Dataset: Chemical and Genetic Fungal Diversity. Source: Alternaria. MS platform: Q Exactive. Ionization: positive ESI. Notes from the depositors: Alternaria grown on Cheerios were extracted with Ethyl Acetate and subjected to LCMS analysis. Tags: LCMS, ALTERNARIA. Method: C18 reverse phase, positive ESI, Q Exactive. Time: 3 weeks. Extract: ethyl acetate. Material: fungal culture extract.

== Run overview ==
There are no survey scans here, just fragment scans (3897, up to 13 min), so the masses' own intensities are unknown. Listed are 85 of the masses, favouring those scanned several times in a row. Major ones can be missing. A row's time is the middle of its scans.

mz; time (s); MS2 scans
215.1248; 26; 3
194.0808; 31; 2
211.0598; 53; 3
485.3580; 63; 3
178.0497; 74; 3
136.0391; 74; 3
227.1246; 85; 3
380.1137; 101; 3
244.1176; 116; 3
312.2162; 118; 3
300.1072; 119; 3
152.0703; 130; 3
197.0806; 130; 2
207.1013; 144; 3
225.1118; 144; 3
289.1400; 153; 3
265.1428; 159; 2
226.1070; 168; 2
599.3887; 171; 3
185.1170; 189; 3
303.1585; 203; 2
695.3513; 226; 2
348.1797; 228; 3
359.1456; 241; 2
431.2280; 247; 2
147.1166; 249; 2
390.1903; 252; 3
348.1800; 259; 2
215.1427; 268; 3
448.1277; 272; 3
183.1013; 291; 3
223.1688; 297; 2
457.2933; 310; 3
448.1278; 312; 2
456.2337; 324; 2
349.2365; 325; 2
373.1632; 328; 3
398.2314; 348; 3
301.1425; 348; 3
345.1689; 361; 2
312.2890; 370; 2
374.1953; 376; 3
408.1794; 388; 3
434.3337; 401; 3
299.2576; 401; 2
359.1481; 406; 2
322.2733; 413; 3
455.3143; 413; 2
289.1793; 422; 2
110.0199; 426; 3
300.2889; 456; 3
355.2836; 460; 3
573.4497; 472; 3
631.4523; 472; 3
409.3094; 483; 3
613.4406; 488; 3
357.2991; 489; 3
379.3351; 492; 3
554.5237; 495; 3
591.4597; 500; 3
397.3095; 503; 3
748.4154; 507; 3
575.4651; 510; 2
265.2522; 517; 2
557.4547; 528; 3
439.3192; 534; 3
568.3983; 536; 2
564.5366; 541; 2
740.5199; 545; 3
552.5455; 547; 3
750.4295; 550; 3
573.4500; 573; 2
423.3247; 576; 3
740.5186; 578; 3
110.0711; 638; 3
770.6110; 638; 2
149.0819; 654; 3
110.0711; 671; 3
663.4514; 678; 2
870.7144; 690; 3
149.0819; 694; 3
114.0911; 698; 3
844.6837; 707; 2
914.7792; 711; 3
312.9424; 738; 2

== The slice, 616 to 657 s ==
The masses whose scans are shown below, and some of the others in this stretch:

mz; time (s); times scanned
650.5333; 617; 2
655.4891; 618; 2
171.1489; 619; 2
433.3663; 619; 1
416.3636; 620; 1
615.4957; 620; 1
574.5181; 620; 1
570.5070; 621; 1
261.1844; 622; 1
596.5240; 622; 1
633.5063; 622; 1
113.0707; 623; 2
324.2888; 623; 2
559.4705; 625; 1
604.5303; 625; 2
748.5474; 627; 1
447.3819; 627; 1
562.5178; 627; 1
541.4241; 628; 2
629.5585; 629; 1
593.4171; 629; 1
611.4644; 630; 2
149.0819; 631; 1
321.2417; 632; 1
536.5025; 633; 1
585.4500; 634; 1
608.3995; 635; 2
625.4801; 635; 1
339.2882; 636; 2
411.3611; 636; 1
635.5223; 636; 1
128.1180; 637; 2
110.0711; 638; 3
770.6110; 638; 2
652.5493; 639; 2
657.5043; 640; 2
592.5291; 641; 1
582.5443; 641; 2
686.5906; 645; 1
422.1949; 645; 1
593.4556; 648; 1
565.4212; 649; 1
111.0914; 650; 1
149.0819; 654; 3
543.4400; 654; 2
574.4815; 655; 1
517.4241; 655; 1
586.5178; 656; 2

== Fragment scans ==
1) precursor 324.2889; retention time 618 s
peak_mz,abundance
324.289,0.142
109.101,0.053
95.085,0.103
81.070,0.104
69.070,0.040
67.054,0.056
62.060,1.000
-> Assigned product ions: 81.070 C6H9+, 62.060 C2H8NO+. Composition C20H38NO2+; not identified further. Likely class: Organonitrogen compounds.

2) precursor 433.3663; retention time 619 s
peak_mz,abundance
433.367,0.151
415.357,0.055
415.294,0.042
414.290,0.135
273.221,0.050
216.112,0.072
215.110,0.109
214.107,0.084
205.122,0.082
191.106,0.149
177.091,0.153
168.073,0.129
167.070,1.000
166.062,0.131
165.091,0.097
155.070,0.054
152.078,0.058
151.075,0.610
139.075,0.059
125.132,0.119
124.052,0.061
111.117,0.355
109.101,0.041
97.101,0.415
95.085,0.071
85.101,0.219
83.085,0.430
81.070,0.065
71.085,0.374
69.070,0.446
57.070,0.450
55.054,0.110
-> Fragment formulas: 167.070 C9H11O3+, 151.075 C9H11O2+. Likely formula C28H48O3 ([M+H]+, ion C28H49O3+).

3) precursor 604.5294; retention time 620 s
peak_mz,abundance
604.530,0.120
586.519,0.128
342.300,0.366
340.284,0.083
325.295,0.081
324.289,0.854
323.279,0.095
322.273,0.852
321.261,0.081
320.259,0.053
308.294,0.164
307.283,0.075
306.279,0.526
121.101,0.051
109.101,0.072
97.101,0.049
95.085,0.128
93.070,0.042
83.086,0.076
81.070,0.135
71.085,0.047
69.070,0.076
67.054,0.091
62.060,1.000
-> Fragments: 324.289 C20H38NO2+, 322.273 C20H36NO2+, 306.279 C20H36NO+, 62.060 C2H8NO+. Ion formula probably C38H70NO4+.

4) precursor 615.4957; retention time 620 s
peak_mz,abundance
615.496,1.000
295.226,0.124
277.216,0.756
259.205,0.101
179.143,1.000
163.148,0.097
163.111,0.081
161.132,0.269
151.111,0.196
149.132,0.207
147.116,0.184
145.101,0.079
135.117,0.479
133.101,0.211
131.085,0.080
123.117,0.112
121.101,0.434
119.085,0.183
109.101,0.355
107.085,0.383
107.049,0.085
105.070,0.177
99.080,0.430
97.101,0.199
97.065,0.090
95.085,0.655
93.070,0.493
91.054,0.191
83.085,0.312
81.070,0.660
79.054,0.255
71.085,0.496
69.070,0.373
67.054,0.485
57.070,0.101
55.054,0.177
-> Assigned product ions: 179.143 C12H19O+, 81.070 C6H9+. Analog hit: DG 36:6 | [M+H]+ | delta +2.0157 | +H2. That gives C39H66O5 ([M+H]+). The formula is firmer than the structure.

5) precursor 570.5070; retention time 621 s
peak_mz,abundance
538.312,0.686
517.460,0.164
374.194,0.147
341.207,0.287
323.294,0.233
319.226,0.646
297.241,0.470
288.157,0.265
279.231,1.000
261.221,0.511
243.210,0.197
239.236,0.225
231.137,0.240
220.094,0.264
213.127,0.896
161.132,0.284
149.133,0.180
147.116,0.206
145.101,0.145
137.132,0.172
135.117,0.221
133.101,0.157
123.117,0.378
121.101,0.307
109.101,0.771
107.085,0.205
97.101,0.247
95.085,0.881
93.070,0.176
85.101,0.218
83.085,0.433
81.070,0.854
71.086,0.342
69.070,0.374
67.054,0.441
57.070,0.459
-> Assigned product ions: 279.231 C18H31O2+, 213.127 C15H17O+, 95.085 C7H11+, 81.070 C6H9+. Likely formula C34H64O5 ([M+NH4]+, ion C34H68NO5+).

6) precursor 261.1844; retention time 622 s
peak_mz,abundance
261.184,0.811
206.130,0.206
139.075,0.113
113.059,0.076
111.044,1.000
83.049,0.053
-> Peaks explained: 139.075 C8H11O2+, 113.059 C6H9O2+, 111.044 C6H7O2+, 83.049 C5H7O+. Composition C17H25O2+; not identified further.

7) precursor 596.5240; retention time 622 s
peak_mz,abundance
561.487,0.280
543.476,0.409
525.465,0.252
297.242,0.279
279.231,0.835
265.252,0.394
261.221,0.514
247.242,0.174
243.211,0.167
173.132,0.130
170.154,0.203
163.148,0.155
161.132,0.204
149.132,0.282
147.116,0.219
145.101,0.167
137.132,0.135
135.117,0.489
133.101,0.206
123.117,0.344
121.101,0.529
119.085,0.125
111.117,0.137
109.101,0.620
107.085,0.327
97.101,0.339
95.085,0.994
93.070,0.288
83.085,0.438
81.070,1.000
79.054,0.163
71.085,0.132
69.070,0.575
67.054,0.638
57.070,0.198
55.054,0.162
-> Fragments: 95.085 C7H11+, 81.070 C6H9+. Composition C36H70NO5+; not identified further.

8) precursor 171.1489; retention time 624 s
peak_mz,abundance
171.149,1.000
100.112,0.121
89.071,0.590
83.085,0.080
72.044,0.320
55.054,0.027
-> Assigned ions: 89.071 C3H9N2O+, 72.044 C3H6NO+. Likely formula C9H18N2O ([M+H]+, ion C9H19N2O+).
Possible structures for C9H18N2O [M+H]+ (probability):
0.27 3-Cyclohexyl-1,1-dimethylurea, CN(C)C(=O)NC1CCCCC1
0.73 other

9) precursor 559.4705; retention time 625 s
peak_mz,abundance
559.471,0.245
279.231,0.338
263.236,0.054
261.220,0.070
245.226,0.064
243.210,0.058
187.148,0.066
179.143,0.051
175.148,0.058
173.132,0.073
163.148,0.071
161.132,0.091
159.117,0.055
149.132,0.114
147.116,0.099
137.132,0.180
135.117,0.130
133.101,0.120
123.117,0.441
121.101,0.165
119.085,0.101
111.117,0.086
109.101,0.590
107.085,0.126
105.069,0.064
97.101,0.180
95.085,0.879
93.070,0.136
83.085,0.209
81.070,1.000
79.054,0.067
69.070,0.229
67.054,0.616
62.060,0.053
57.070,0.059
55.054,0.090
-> Fragment formulas: 279.231 C18H31O2+, 123.117 C9H15+, 109.101 C8H13+, 95.085 C7H11+, 81.070 C6H9+, 67.054 C5H7+. Ion formula probably C36H63O4+.

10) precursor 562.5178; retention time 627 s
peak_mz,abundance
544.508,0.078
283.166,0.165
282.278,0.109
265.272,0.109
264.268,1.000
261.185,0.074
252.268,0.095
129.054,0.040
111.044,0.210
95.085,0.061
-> Fragments: 282.278 C18H36NO+, 264.268 C18H34N+, 252.268 C17H34N+, 111.044 C6H7O2+. [M+H]+ of Cer 18:1;O2/18:2, C36H67NO3 (rule-based lipid annotation).

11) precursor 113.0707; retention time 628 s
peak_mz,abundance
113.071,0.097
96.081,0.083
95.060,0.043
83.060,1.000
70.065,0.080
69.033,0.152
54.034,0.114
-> Composition C5H9N2O+; not identified further.

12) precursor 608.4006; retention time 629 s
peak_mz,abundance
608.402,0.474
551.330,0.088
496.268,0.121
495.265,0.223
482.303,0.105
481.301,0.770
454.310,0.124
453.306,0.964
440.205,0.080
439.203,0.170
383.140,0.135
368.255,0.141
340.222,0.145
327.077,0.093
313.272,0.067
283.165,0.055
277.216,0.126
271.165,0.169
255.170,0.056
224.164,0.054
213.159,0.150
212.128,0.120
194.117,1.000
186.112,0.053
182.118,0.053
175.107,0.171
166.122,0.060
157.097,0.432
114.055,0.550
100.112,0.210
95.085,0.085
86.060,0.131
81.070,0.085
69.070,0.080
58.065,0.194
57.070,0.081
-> Fragment formulas: 481.301 C24H41N4O6+, 453.306 C23H41N4O5+, 194.117 C11H16NO2+, 114.055 C5H8NO2+. Likely formula C31H53N5O7 ([M+H]+, ion C31H54N5O7+).
Possible structures for C31H53N5O7 [M+H]+ (probability):
0.07 CCC(C)C1NC(=O)C2CCCN2C(=O)C(C(C)CC)OC(=O)CCNC(=O)C(C)N(C)C(=O)C(C(C)CC)N(C)C1=O
0.06 CCC(C)C1N=C(O)C2CCCN2C(=O)C(CC(C)C)OC(=O)CCN=C(O)C(C)N(C)C(=O)C(C(C)CC)N(C)C1=O
0.87 other

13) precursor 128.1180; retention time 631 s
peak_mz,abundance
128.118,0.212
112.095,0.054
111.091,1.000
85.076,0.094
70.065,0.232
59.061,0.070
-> Fragments: 111.091 C6H11N2+, 70.065 C4H8N+. Composition C6H14N3+; not identified further.
Possible structures for C6H13N3 [M+H]+ (probability):
0.10 2-(2-methyl-4,5-dihydroimidazol-1-yl)ethanamine, CC1=NCCN1CCN
0.90 other

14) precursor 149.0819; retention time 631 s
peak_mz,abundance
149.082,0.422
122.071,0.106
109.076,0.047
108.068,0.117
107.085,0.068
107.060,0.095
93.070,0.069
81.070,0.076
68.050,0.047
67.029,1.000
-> Assigned ions: 122.071 C6H8N3+, 109.076 C6H9N2+, 107.060 C6H7N2+, 68.050 C4H6N+, 67.029 C3H3N2+. Composition C7H9N4+; not identified further.

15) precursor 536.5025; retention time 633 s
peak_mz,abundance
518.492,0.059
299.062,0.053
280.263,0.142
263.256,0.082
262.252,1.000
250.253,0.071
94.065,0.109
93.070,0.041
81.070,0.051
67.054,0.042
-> Assigned product ions: 280.263 C18H34NO+, 262.252 C18H32N+, 250.253 C17H32N+, 94.065 C6H8N+. Likely formula C34H65NO3 ([M+H]+, ion C34H66NO3+).

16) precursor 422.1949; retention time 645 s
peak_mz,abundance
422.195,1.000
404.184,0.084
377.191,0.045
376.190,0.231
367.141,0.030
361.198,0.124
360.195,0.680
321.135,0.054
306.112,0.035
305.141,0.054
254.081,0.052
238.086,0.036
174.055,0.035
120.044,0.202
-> Assigned product ions: 376.190 C24H26NO3+, 360.195 C24H26NO2+, 120.044 C7H6NO+. Likely formula C25H27NO5 ([M+H]+, ion C25H28NO5+).

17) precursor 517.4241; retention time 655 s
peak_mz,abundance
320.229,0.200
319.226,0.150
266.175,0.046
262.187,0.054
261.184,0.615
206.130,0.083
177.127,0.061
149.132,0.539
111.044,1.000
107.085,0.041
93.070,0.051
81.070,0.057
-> Fragments: 261.184 C17H25O2+, 149.132 C11H17+, 111.044 C6H7O2+. Ion formula probably C33H57O4+.

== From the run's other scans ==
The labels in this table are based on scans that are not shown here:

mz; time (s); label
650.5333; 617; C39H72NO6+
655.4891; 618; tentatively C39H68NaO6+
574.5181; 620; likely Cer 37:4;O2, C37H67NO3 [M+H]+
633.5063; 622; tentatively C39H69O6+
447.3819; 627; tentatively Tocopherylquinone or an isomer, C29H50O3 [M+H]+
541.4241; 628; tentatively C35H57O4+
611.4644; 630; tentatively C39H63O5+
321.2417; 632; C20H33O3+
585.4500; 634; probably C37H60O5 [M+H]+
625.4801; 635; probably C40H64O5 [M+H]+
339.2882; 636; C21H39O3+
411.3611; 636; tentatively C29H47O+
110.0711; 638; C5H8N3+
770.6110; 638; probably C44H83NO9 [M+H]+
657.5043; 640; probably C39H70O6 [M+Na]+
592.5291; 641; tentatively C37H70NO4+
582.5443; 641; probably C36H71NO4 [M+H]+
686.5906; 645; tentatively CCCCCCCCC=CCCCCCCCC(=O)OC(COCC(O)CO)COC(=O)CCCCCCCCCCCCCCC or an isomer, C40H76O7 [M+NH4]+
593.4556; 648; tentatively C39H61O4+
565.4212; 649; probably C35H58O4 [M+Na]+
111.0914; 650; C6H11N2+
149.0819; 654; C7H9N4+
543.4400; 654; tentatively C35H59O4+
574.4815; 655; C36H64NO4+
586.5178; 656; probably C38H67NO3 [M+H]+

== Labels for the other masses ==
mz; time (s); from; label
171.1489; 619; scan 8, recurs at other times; probably C9H18N2O [M+H]+ (perhaps background, or a peak's tail)
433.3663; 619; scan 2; probably C28H48O3 [M+H]+
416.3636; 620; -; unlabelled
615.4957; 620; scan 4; probably C39H66O5 [M+H]+
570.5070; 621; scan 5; probably C34H64O5 [M+NH4]+
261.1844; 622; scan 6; C17H25O2+
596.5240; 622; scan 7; C36H70NO5+
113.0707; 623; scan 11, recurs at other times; C5H9N2O+ (perhaps background, or a peak's tail)
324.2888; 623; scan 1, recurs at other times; C20H38NO2+ (perhaps background, or a peak's tail)
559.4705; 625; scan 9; tentatively C36H63O4+
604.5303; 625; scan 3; tentatively C38H70NO4+
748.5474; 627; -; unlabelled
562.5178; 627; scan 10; Cer 18:1;O2/18:2, C36H67NO3 [M+H]+
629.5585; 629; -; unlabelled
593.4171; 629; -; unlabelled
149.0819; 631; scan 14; C7H9N4+
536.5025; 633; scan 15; probably C34H65NO3 [M+H]+
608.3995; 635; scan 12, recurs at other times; probably C31H53N5O7 [M+H]+ (perhaps background, or a peak's tail)
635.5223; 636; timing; probably [M+H]+ of the molecule that gives 657.5043 (C39H70O6)
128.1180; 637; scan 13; C6H14N3+
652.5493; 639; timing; probably [M+NH4]+ of the molecule that gives 657.5043 (C39H70O6)
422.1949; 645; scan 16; probably C25H27NO5 [M+H]+
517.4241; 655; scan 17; tentatively C33H57O4+

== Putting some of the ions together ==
- At 640 s, 3 masses probably come from one molecule, C39H70O6: 657.5043 [M+Na]+, 635.5223 [M+H]+ and 652.5493 [M+NH4]+.